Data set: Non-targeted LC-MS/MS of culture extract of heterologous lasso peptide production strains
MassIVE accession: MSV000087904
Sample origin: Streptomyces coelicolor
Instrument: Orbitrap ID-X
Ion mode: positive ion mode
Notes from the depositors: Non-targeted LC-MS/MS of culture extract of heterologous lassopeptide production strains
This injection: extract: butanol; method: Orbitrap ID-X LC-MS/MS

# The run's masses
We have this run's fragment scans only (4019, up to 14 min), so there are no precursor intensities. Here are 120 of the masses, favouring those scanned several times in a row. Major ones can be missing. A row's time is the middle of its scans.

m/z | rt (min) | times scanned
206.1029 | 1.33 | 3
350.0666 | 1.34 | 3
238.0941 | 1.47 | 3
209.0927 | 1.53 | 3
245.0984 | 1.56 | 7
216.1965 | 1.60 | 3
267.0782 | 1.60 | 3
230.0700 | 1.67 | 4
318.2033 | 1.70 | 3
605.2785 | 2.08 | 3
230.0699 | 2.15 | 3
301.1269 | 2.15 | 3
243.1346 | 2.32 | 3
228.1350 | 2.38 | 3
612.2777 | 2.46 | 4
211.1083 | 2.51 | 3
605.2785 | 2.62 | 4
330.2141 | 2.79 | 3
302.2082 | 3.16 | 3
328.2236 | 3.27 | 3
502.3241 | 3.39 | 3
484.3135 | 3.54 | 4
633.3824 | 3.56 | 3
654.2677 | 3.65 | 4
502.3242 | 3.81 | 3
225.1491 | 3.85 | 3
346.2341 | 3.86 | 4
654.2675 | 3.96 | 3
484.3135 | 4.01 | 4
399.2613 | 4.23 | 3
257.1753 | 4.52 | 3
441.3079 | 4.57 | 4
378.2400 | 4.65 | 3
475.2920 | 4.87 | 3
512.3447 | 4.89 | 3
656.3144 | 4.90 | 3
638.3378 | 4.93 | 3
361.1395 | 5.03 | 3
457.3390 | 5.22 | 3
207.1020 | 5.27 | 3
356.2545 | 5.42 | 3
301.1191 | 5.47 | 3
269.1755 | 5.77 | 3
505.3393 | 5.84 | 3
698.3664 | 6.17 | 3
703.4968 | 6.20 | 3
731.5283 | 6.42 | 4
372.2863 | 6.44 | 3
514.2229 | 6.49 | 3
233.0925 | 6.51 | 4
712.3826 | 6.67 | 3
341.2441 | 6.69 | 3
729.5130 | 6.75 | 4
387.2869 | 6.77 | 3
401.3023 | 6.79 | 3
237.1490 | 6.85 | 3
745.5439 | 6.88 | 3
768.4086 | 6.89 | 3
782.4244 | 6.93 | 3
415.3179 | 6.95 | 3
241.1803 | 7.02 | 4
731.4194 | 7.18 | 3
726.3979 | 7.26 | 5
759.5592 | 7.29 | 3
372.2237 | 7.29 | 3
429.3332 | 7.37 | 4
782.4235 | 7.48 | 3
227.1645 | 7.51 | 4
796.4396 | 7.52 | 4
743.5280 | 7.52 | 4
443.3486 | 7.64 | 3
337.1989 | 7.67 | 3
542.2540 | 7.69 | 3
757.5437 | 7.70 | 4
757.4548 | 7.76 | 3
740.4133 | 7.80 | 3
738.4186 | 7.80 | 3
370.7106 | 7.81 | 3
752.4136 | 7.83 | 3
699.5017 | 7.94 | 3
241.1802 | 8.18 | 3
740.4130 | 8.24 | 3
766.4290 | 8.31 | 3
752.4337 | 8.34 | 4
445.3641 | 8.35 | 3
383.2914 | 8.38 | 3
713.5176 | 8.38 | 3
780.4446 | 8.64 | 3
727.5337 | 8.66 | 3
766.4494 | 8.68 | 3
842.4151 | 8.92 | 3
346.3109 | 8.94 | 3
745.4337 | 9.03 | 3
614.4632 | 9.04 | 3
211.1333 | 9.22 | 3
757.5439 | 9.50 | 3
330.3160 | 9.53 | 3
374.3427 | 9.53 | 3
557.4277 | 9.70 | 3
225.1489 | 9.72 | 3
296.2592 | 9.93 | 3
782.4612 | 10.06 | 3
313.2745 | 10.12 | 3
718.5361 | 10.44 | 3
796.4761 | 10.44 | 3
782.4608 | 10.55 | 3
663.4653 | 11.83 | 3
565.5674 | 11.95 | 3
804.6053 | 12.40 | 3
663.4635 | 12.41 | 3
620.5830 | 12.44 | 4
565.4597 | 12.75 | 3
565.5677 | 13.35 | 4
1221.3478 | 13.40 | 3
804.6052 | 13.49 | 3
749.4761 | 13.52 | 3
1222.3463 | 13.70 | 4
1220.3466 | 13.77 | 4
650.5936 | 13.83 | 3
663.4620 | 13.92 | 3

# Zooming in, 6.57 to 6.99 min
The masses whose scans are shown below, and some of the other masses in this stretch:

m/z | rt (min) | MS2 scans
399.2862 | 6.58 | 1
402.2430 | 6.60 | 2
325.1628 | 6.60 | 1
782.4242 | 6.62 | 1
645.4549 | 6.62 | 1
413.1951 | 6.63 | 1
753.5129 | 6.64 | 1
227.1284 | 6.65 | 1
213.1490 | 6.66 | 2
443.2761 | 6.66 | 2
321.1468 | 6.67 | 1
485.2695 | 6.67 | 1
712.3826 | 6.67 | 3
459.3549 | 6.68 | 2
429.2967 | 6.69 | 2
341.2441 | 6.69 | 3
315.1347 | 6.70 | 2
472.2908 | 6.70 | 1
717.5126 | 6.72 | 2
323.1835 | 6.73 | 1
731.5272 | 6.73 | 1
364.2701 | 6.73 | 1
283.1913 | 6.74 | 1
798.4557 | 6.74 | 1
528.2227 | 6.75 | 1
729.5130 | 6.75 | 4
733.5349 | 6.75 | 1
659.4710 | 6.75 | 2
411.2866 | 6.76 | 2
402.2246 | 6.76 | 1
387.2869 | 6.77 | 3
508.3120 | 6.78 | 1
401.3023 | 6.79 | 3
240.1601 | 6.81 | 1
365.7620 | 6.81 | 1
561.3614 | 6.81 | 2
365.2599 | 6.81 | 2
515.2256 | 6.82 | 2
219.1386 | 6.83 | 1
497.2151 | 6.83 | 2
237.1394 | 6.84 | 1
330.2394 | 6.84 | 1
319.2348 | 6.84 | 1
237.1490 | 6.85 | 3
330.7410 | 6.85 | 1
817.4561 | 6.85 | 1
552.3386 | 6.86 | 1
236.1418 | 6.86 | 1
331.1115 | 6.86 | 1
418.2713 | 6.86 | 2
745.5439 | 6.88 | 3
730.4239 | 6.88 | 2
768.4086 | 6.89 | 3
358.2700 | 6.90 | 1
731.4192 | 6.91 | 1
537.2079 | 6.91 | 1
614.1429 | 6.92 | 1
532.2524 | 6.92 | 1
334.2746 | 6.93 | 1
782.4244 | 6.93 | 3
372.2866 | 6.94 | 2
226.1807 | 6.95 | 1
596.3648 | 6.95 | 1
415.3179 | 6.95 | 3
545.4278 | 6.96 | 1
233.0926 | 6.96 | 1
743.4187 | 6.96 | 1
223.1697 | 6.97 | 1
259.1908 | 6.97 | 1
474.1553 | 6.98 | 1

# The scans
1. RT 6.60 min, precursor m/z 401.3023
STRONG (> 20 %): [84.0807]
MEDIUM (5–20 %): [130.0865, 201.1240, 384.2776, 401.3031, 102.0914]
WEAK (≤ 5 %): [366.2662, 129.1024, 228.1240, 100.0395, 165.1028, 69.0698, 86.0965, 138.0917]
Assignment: C21H41N2O5+; most likely C21H40N2O5 as [M+H]+. No structure assigned. Class: Carboxylic acids and derivatives.
Possible structures for C21H40N2O5 [M+H]+ (probability): NCCCCC(NC(=O)CCCCCCCCCCCCCC(=O)O)C(=O)O (in silico) (0.13); CCCCCCCCCCCC(=O)OCCC(=O)NC(CCCCN)C(=O)O (in silico) (0.03); not listed (0.84)
Peak formulas, by exact mass: m/z 401.3031 precursor; m/z 228.1240 C11H18NO4+ (C10H23NO lost); m/z 201.1240 C9H17N2O3+; m/z 130.0865 C6H12NO2+; m/z 129.1024 C6H13N2O+; m/z 102.0914 C5H12NO+; m/z 84.0807 C5H10N+

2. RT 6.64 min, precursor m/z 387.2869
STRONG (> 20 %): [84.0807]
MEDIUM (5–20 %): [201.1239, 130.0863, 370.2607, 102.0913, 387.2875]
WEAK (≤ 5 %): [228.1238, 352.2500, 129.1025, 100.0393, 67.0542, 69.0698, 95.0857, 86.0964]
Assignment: C20H39N2O5+; most likely C20H38N2O5 as [M+H]+. No structure assigned.
Peak formulas, by exact mass: m/z 387.2875 precursor; m/z 228.1238 C11H18NO4+ (C9H21NO lost); m/z 201.1239 C9H17N2O3+ (C11H22O2 lost); m/z 130.0863 C6H12NO2+; m/z 129.1025 C6H13N2O+; m/z 102.0913 C5H12NO+; m/z 100.0393 C4H6NO2+; m/z 84.0807 C5H10N+

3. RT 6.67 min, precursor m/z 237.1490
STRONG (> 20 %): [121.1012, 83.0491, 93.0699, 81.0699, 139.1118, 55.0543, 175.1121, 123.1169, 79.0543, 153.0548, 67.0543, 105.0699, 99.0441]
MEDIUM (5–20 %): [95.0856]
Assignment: Ion formula C14H21O3+; adduct and structure open.
Peak formulas, by exact mass: m/z 175.1121 C12H15O+ (C2H6O2 lost); m/z 153.0548 C8H9O3+ (C6H12 lost); m/z 139.1118 C9H15O+ (C5H6O2 lost); m/z 123.1169 C9H15+ (C5H6O3 lost); m/z 121.1012 C9H13+ (C5H8O3 lost); m/z 105.0699 C8H9+ (C6H12O3 lost); m/z 99.0441 C5H7O2+ (C9H14O lost); m/z 95.0856 C7H11+ (C7H10O3 lost); m/z 93.0699 C7H9+ (C7H12O3 lost); m/z 83.0491 C5H7O+ (C9H14O2 lost); m/z 81.0699 C6H9+ (C8H12O3 lost); m/z 79.0543 C6H7+ (C8H14O3 lost); m/z 67.0543 C5H7+ (C9H14O3 lost); m/z 55.0543 C4H7+ (C10H14O3 lost)

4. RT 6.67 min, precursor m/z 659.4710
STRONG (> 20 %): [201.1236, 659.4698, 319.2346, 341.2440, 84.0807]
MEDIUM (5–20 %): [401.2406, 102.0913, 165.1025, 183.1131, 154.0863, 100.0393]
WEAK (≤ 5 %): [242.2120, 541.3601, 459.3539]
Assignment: C32H63N6O8+; most likely C32H62N6O8 as [M+H]+. No structure assigned.
Peak formulas, by exact mass: m/z 659.4698 precursor; m/z 401.2406 C18H33N4O6+; m/z 319.2346 C14H31N4O4+; m/z 242.2120 C14H28NO2+; m/z 201.1236 C9H17N2O3+; m/z 183.1131 C9H15N2O2+; m/z 165.1025 C9H13N2O+; m/z 154.0863 C8H12NO2+; m/z 102.0913 C5H12NO+; m/z 100.0393 C4H6NO2+; m/z 84.0807 C5H10N+

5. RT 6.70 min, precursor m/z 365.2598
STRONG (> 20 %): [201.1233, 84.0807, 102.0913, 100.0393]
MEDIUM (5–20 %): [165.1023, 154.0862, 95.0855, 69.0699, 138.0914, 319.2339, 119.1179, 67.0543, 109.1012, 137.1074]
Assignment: Low-mass fragments fit 165.1023 C9H13N2O+, 154.0862 C8H12NO2+, 138.0914 C8H12NO+, 137.1074 C8H13N2+, 119.1179 C5H15N2O+, 109.1012 C8H13+, 102.0913 C5H12NO+, 100.0393 C4H6NO2+, 95.0855 C7H11+, 84.0807 C5H10N+, 69.0699 C5H9+, 67.0543 C5H7+. Often a marker: 84.0807 (lysine or pipecolate immonium); isomers are possible.

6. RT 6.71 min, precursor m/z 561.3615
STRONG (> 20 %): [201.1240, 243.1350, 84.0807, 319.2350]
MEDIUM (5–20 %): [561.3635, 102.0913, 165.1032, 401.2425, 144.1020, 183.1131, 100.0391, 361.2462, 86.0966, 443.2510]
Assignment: Putatively deferoxamine (C25H48N6O8, [M+H]+): CC(=O)N(O)CCCCCNC(=O)CCC(=O)N(O)CCCCCNC(=O)CCC(=O)N(O)CCCCCN No standard was run, so an isomer is possible.
Peak formulas, by exact mass: m/z 561.3635 precursor; m/z 443.2510 C20H35N4O7+ (C5H14N2O lost); m/z 401.2425 C23H33N2O4+; m/z 319.2350 C14H31N4O4+ from *N(O)CCCCCNC(=O)CCC(=O)N(O)CCCCCN; m/z 201.1240 C9H17N2O3+; m/z 183.1131 C9H15N2O2+; m/z 165.1032 C9H13N2O+; m/z 144.1020 C7H14NO2+ from *CCCCCN(O)C(C)=O; m/z 102.0913 C5H12NO+; m/z 100.0391 C4H6NO2+; m/z 86.0966 C5H12N+ from *CCCCCN; m/z 84.0807 C5H10N+

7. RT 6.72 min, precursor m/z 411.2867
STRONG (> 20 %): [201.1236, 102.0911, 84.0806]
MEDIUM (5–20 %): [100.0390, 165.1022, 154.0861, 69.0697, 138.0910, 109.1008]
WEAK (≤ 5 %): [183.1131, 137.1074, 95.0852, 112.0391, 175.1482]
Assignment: Best ion formula, uncertain: C22H39N2O5+. This ion alone may not settle the call.
Peak formulas, by exact mass: m/z 201.1236 C9H17N2O3+; m/z 183.1131 C9H15N2O2+; m/z 175.1482 C13H19+; m/z 165.1022 C9H13N2O+; m/z 154.0861 C8H12NO2+; m/z 138.0910 C8H12NO+; m/z 137.1074 C8H13N2+; m/z 112.0391 C5H6NO2+; m/z 109.1008 C8H13+; m/z 102.0911 C5H12NO+; m/z 100.0390 C4H6NO2+; m/z 95.0852 C7H11+; m/z 84.0806 C5H10N+; m/z 69.0697 C5H9+

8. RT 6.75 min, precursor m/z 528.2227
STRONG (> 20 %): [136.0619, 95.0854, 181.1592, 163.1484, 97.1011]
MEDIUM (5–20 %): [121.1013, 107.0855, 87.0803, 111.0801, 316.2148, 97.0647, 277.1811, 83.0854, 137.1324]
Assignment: C22H35N5O8P+; most likely C22H34N5O8P as [M+H]+. No structure assigned. Class: Imidazopyrimidines.
Possible structures for C22H34N5O8P [M+H]+ (probability): CC(C)(C)C(=O)OCOP(=O)(COC1(Cn2cnc3cnc(N)nc32)CC1)OCOC(=O)C(C)(C)C (0.38); not listed (0.62)
Peak formulas, by exact mass: m/z 277.1811 C17H25O3+; m/z 181.1592 C12H21O+; m/z 163.1484 C12H19+; m/z 137.1324 C10H17+; m/z 136.0619 C5H6N5+; m/z 121.1013 C9H13+; m/z 107.0855 C8H11+; m/z 97.1011 C7H13+; m/z 95.0854 C7H11+; m/z 87.0803 C5H11O+; m/z 83.0854 C6H11+

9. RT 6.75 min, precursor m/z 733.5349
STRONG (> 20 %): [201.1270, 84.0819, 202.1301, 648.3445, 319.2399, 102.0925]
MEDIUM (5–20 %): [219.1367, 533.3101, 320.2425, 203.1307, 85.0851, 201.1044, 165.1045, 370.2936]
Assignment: No confident match or formula.

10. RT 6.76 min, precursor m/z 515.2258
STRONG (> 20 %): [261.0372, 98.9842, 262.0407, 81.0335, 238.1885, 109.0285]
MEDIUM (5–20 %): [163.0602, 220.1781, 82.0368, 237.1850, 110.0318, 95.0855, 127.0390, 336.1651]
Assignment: Low-mass fragments fit 127.0390 C6H7O3+, 109.0285 C6H5O2+, 95.0855 C7H11+, 81.0335 C5H5O+.

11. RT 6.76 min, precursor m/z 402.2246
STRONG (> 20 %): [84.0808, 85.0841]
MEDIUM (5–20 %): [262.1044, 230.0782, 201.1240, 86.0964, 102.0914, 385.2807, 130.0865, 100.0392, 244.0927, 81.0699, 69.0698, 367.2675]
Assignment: Candidate ion formulas, none certain: C18H32N3O7+ 0.14. Low-mass fragments fit 130.0865 C6H12NO2+, 102.0914 C5H12NO+, 100.0392 C4H6NO2+, 86.0964 C5H12N+, 84.0808 C5H10N+, 81.0699 C6H9+, 69.0698 C5H9+. Often a marker: 84.0808 (lysine or pipecolate immonium); isomers are possible.

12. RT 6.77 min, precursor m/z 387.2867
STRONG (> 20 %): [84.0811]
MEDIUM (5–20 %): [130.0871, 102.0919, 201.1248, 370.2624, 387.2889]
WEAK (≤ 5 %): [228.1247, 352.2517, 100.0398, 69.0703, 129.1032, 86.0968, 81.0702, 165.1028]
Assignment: C20H39N2O5+; most likely C20H38N2O5 as [M+H]+. No structure assigned.
Peak formulas, by exact mass: m/z 387.2889 precursor; m/z 130.0871 C6H12NO2+; m/z 102.0919 C5H12NO+; m/z 100.0398 C4H6NO2+; m/z 84.0811 C5H10N+

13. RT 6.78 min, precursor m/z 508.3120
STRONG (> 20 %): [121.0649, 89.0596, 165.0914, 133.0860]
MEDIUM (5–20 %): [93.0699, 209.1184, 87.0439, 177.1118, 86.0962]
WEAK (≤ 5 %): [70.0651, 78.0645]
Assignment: [M+NH4]+ of C24H42O10, probably OCCOCCOCCOCCOCCOCCOCCOCCOCCOc1ccccc1.
Possible structures for C24H42O10 [M+NH4]+ (probability): OCCOCCOCCOCCOCCOCCOCCOCCOCCOc1ccccc1 (0.76); not listed (0.24)
Peak formulas, by exact mass: m/z 177.1118 C8H17O4+ from *CCOCCOCCOCCO; m/z 165.0914 C10H13O2+ from *CCOCCOc1ccccc1; m/z 133.0860 C6H13O3+ from *CCOCCOCCO; m/z 121.0649 C8H9O+ from *CCOc1ccccc1; m/z 93.0699 C7H9+; m/z 89.0596 C4H9O2+ from *CCOCCO; m/z 87.0439 C4H7O2+

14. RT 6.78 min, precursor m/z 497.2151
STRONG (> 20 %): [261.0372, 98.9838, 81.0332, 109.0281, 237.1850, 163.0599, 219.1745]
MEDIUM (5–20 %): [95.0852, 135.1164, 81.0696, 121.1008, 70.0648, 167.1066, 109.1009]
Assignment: Low-mass fragments fit 135.1164 C10H15+, 121.1008 C9H13+, 109.1009 C8H13+, 95.0852 C7H11+, 81.0696 C6H9+, 70.0648 C4H8N+.

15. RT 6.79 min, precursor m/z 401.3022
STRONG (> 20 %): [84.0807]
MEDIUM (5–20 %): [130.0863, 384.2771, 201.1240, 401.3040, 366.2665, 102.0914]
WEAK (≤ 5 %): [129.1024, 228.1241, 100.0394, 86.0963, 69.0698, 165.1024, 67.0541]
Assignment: C21H41N2O5+; most likely C21H40N2O5 as [M+H]+. No structure assigned.
Possible structures for C21H40N2O5 [M+H]+ (probability): NCCCCC(NC(=O)CCCCCCCCCCCCCC(=O)O)C(=O)O (in silico) (0.13); CCCCCCCCCCCC(=O)OCCC(=O)NC(CCCCN)C(=O)O (in silico) (0.03); not listed (0.84)
Peak formulas, by exact mass: m/z 401.3040 precursor; m/z 201.1240 C9H17N2O3+; m/z 130.0863 C6H12NO2+; m/z 129.1024 C6H13N2O+; m/z 102.0914 C5H12NO+; m/z 84.0807 C5H10N+

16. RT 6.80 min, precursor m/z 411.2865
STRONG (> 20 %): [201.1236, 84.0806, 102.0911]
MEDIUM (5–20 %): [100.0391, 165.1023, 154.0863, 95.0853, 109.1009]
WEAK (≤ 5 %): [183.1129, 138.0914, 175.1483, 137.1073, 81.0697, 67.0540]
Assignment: Ion formula C22H39N2O5+; adduct and structure open. This ion alone may not settle the call.
Peak formulas, by exact mass: m/z 201.1236 C9H17N2O3+; m/z 183.1129 C9H15N2O2+; m/z 175.1483 C13H19+; m/z 165.1023 C9H13N2O+; m/z 154.0863 C8H12NO2+; m/z 138.0914 C8H12NO+; m/z 109.1009 C8H13+; m/z 102.0911 C5H12NO+; m/z 100.0391 C4H6NO2+; m/z 95.0853 C7H11+; m/z 84.0806 C5H10N+

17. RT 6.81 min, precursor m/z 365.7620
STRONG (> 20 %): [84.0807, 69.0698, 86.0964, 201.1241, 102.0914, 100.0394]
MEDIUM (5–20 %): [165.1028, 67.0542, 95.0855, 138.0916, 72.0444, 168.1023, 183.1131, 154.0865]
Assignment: Low-mass fragments fit 165.1028 C9H13N2O+, 154.0865 C8H12NO2+, 138.0916 C8H12NO+, 102.0914 C5H12NO+, 100.0394 C4H6NO2+, 95.0855 C7H11+, 86.0964 C5H12N+, 84.0807 C5H10N+, 72.0444 C3H6NO+, 69.0698 C5H9+, 67.0542 C5H7+. Often a marker: 86.0964 (leucine or isoleucine immonium), 84.0807 (lysine or pipecolate immonium); isomers are possible.

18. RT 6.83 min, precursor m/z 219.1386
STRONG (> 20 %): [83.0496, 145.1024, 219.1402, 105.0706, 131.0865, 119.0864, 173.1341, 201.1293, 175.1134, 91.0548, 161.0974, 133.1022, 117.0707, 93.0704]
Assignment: Low-mass fragments fit 105.0706 C8H9+, 93.0704 C7H9+, 91.0548 C7H7+, 83.0496 C5H7O+. Often a marker: 91.0548 (benzyl or tropylium); isomers are possible.

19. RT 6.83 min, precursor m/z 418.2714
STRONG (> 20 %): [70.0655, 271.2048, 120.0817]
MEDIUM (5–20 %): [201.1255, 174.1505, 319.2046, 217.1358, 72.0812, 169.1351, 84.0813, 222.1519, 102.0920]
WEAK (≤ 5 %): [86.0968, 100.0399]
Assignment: Low-mass fragments fit 102.0920 C5H12NO+, 84.0813 C5H10N+, 72.0812 C4H10N+, 70.0655 C4H8N+. Often a marker: 70.0655 (proline immonium); isomers are possible.

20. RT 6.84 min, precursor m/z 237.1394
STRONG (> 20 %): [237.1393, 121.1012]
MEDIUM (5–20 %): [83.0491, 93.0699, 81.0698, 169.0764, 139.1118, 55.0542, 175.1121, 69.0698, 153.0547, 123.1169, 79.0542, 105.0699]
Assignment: Mass differences fit C5H8 to 169.0764. Low-mass fragments fit 123.1169 C9H15+, 121.1012 C9H13+, 105.0699 C8H9+, 93.0699 C7H9+, 81.0698 C6H9+, 79.0542 C6H7+, 69.0698 C5H9+, 55.0542 C4H7+.

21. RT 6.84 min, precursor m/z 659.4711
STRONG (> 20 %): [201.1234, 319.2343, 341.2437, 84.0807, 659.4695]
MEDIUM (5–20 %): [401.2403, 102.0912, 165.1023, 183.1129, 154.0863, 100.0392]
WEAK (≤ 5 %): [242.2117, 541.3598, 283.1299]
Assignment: C32H63N6O8+; most likely C32H62N6O8 as [M+H]+. No structure assigned.
Peak formulas, by exact mass: m/z 659.4695 precursor; m/z 401.2403 C18H33N4O6+; m/z 319.2343 C14H31N4O4+; m/z 242.2117 C14H28NO2+; m/z 201.1234 C9H17N2O3+; m/z 183.1129 C9H15N2O2+; m/z 165.1023 C9H13N2O+; m/z 154.0863 C8H12NO2+; m/z 102.0912 C5H12NO+; m/z 100.0392 C4H6NO2+; m/z 84.0807 C5H10N+

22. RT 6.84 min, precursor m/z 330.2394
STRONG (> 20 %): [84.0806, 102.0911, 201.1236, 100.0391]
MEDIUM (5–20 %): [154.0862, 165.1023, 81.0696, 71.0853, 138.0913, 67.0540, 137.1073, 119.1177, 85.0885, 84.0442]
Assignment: Best ion formula, uncertain: C16H32N3O4+.
Peak formulas, by exact mass: m/z 201.1236 C9H17N2O3+ (C7H15NO lost); m/z 165.1023 C9H13N2O+; m/z 154.0862 C8H12NO2+ (C8H20N2O2 lost); m/z 138.0913 C8H12NO+ (C8H20N2O3 lost); m/z 137.1073 C8H13N2+ (C8H19NO4 lost); m/z 119.1177 C5H15N2O+; m/z 102.0911 C5H12NO+; m/z 100.0391 C4H6NO2+; m/z 84.0806 C5H10N+; m/z 84.0442 C4H6NO+; m/z 81.0696 C6H9+; m/z 71.0853 C5H11+; m/z 67.0540 C5H7+

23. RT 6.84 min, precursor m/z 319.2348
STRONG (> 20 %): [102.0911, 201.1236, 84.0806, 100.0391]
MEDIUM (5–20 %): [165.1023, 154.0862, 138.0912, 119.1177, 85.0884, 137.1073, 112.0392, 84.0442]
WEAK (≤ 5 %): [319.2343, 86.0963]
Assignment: C14H31N4O4+; most likely C14H30N4O4 as [M+H]+. No structure assigned.
Possible structures for C14H30N4O4 [M+H]+ (probability): NCCCCCN(O)C(=O)CCC(=O)NCCCCCNO (in silico) (0.17); NCCCCCN(O)C(=O)CCC(=O)N(O)CCCCCN (in silico) (0.04); not listed (0.79)
Peak formulas, by exact mass: m/z 319.2343 precursor; m/z 201.1236 C9H17N2O3+ (C5H14N2O lost); m/z 165.1023 C9H13N2O+; m/z 154.0862 C8H12NO2+; m/z 138.0912 C8H12NO+; m/z 137.1073 C8H13N2+; m/z 119.1177 C5H15N2O+; m/z 112.0392 C5H6NO2+; m/z 102.0911 C5H12NO+; m/z 100.0391 C4H6NO2+; m/z 84.0806 C5H10N+; m/z 84.0442 C4H6NO+

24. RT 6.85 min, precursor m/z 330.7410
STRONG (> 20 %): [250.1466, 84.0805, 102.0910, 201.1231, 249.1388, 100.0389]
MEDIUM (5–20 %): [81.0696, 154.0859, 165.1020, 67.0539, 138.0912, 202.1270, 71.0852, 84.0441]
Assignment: Low-mass fragments fit 100.0389 C4H6NO2+, 84.0805 C5H10N+, 84.0441 C4H6NO+, 81.0696 C6H9+, 71.0852 C5H11+, 67.0539 C5H7+. Often a marker: 84.0805 (lysine or pipecolate immonium); isomers are possible.

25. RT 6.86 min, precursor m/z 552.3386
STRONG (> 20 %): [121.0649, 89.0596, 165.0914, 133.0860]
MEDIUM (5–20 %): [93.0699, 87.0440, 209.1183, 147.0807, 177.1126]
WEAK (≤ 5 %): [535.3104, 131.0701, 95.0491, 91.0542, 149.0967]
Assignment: [M+NH4]+ of C26H46O11, probably OCCOCCOCCOCCOCCOCCOCCOCCOCCOCCOc1ccccc1.
Possible structures for C26H46O11 [M+NH4]+ (probability): OCCOCCOCCOCCOCCOCCOCCOCCOCCOCCOc1ccccc1 (0.74); not listed (0.26)
Peak formulas, by exact mass: m/z 535.3104 C26H47O11+ (NH3 lost); m/z 209.1183 C12H17O3+ from *CCOCCOCCOc1ccccc1; m/z 177.1126 C8H17O4+ from *CCOCCOCCOCCO; m/z 165.0914 C10H13O2+ from *CCOCCOc1ccccc1; m/z 147.0807 C10H11O+; m/z 133.0860 C6H13O3+ from *CCOCCOCCO; m/z 121.0649 C8H9O+ from *CCOc1ccccc1; m/z 93.0699 C7H9+; m/z 89.0596 C4H9O2+ from *CCOCCO; m/z 87.0440 C4H7O2+

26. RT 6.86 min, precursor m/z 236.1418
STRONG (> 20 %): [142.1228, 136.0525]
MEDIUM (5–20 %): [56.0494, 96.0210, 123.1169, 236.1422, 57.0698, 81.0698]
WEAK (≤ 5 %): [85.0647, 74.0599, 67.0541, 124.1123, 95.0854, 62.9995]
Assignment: Low-mass fragments fit 142.1228 C8H16NO+, 81.0698 C6H9+, 57.0698 C4H9+, 56.0494 C3H6N+.

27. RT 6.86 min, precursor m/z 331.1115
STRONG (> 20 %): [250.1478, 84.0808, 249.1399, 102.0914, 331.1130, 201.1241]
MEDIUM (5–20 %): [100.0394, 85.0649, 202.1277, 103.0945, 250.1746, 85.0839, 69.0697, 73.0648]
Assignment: Low-mass fragments fit 102.0914 C5H12NO+, 100.0394 C4H6NO2+, 85.0649 C5H9O+, 84.0808 C5H10N+, 73.0648 C4H9O+, 69.0697 C5H9+. Often a marker: 84.0808 (lysine or pipecolate immonium); isomers are possible.

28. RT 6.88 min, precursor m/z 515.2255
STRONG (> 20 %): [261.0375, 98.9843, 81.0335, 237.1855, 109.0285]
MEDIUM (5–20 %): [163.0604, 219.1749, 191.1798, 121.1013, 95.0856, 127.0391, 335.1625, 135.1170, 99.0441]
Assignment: Candidate ion formulas, none certain: C21H40O12P+ 0.74; C26H36NaO9+ 0.20. Top candidate: [M+H]+ of C21H39O12P. If C21H40O12P+: fragment formulas: 335.1625 C15H28O6P+, 261.0375 C6H14O9P+, 237.1855 C15H25O2+, 219.1749 C15H23O+, 191.1798 C14H23+, 163.0604 C6H11O5+, 135.1170 C10H15+, 127.0391 C6H7O3+, 121.1013 C9H13+, 109.0285 C6H5O2+, 99.0441 C5H7O2+, 98.9843 H4O4P+, 95.0856 C7H11+, 81.0335 C5H5O+.

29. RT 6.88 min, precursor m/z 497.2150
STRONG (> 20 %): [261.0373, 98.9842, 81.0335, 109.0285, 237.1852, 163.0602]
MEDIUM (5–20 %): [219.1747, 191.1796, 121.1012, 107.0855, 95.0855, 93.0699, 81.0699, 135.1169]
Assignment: Best ion formula, uncertain: C21H38O11P+.
Peak formulas, by exact mass: m/z 261.0373 C6H14O9P+; m/z 237.1852 C15H25O2+; m/z 219.1747 C15H23O+; m/z 191.1796 C14H23+; m/z 163.0602 C6H11O5+; m/z 135.1169 C10H15+; m/z 121.1012 C9H13+; m/z 109.0285 C6H5O2+; m/z 107.0855 C8H11+; m/z 98.9842 H4O4P+; m/z 95.0855 C7H11+; m/z 93.0699 C7H9+; m/z 81.0699 C6H9+; m/z 81.0335 C5H5O+

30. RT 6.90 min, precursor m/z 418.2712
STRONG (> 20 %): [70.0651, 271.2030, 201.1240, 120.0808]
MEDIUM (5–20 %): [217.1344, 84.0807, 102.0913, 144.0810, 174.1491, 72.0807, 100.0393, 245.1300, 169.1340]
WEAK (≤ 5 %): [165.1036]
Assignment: Low-mass fragments fit 174.1491 C9H20NO2+, 169.1340 C9H17N2O+, 144.0810 C10H10N+, 120.0808 C8H10N+, 102.0913 C5H12NO+, 100.0393 C4H6NO2+, 84.0807 C5H10N+, 72.0807 C4H10N+, 70.0651 C4H8N+. Often a marker: 120.0808 (phenylalanine immonium), 84.0807 (lysine or pipecolate immonium), 70.0651 (proline immonium); isomers are possible.

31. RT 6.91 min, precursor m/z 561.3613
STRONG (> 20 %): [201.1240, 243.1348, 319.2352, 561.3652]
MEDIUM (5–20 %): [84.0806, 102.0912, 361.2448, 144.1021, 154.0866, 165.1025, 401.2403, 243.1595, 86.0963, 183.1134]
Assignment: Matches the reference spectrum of deferoxamine. Formula C25H48N6O8, ion [M+H]+, structure CC(=O)N(O)CCCCCNC(=O)CCC(=O)N(O)CCCCCNC(=O)CCC(=O)N(O)CCCCCN.
Peak formulas, by exact mass: m/z 561.3652 precursor; m/z 401.2403 C18H33N4O6+ (C7H16N2O2 lost); m/z 361.2448 C16H33N4O5+; m/z 243.1595 C13H23O4+; m/z 201.1240 C9H17N2O3+; m/z 183.1134 C9H15N2O2+; m/z 165.1025 C9H13N2O+; m/z 154.0866 C8H12NO2+; m/z 144.1021 C7H14NO2+ from *CCCCCN(O)C(C)=O; m/z 102.0912 C5H12NO+; m/z 86.0963 C5H12N+ from *CCCCCN; m/z 84.0806 C5H10N+

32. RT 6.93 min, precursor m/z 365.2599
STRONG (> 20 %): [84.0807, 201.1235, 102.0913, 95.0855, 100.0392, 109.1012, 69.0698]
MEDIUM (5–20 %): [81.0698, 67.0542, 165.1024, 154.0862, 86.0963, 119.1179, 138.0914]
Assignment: Low-mass fragments fit 165.1024 C9H13N2O+, 154.0862 C8H12NO2+, 138.0914 C8H12NO+, 119.1179 C5H15N2O+, 109.1012 C8H13+, 102.0913 C5H12NO+, 100.0392 C4H6NO2+, 95.0855 C7H11+, 86.0963 C5H12N+, 84.0807 C5H10N+, 81.0698 C6H9+, 69.0698 C5H9+, 67.0542 C5H7+. Often a marker: 84.0807 (lysine or pipecolate immonium); isomers are possible.

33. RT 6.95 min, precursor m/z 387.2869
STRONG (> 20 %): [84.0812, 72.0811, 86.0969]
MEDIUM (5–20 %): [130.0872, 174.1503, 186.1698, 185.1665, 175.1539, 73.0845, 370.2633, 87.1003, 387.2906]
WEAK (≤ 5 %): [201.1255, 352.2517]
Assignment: C20H39N2O5+; most likely C20H38N2O5 as [M+H]+. No structure assigned.
Possible structures for C20H38N2O5 [M+H]+ (probability): NCCCCC(NC(=O)CCCCCCCCCCCCC(=O)O)C(=O)O (in silico) (0.11); not listed (0.89)
Peak formulas, by exact mass: m/z 130.0872 C6H12NO2+; m/z 86.0969 C5H12N+; m/z 84.0812 C5H10N+; m/z 72.0811 C4H10N+

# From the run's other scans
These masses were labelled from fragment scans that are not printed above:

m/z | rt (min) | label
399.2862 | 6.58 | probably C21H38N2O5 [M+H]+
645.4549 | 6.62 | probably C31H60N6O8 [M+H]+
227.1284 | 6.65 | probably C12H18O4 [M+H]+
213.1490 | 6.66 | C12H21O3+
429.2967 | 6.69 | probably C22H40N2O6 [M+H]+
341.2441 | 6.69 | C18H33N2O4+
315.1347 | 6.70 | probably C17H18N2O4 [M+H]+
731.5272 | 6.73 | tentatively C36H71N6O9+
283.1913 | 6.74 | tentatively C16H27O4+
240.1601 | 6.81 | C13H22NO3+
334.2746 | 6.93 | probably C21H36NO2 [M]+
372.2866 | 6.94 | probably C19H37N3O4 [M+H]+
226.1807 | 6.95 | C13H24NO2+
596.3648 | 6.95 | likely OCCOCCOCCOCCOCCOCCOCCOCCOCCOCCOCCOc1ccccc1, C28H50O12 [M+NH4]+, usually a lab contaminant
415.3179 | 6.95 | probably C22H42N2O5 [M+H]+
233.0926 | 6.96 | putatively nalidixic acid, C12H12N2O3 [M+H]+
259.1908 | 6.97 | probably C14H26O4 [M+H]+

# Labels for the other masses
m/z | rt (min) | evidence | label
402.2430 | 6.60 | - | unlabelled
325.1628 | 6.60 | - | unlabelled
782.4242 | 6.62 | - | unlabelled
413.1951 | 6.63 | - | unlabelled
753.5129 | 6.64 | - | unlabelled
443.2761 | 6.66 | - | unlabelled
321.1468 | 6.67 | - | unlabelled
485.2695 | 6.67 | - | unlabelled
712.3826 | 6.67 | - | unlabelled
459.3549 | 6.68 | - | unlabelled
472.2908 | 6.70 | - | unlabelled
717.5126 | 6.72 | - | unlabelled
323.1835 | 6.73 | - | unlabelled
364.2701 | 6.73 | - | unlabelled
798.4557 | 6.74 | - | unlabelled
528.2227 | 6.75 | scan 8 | probably C22H34N5O8P [M+H]+
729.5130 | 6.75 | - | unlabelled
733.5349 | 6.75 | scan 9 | unlabelled
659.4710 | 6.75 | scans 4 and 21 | probably C32H62N6O8 [M+H]+
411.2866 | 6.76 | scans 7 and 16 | tentatively C22H39N2O5+
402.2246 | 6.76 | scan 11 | unlabelled
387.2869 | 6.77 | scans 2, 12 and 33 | probably C20H38N2O5 [M+H]+
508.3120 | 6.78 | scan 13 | likely OCCOCCOCCOCCOCCOCCOCCOCCOCCOc1ccccc1, C24H42O10 [M+NH4]+, usually a lab contaminant
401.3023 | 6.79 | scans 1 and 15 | probably C21H40N2O5 [M+H]+
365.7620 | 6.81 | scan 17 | unlabelled
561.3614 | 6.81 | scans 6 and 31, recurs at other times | putatively deferoxamine, C25H48N6O8 [M+H]+ (perhaps background, or a peak's tail)
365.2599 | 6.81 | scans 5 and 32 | unlabelled
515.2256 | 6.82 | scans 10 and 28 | unlabelled
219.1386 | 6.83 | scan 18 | unlabelled
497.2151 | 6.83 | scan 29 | tentatively C21H38O11P+
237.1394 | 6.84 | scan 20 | unlabelled
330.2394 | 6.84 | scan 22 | tentatively C16H32N3O4+
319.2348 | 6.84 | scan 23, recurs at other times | probably C14H30N4O4 [M+H]+ (perhaps background, or a peak's tail)
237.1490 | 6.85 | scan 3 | C14H21O3+
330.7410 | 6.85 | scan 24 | unlabelled
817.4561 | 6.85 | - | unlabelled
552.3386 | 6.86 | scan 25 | likely OCCOCCOCCOCCOCCOCCOCCOCCOCCOCCOc1ccccc1, C26H46O11 [M+NH4]+, usually a lab contaminant
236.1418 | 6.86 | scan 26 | unlabelled
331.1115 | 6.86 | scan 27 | unlabelled
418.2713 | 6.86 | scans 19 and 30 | unlabelled
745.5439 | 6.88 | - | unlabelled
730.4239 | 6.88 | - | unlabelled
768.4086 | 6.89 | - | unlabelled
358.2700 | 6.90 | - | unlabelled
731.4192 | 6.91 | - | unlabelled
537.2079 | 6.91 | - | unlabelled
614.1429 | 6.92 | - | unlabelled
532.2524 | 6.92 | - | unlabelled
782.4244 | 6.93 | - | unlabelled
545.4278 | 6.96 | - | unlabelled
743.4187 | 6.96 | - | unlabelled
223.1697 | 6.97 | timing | probably [M+H-2H2O]+ of the molecule that gives 259.1908 (C14H26O4)
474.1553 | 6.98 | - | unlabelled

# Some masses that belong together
- At 6.97 min, 2 masses probably come from one molecule, C14H26O4: 259.1908 [M+H]+ and 223.1697 [M+H-2H2O]+.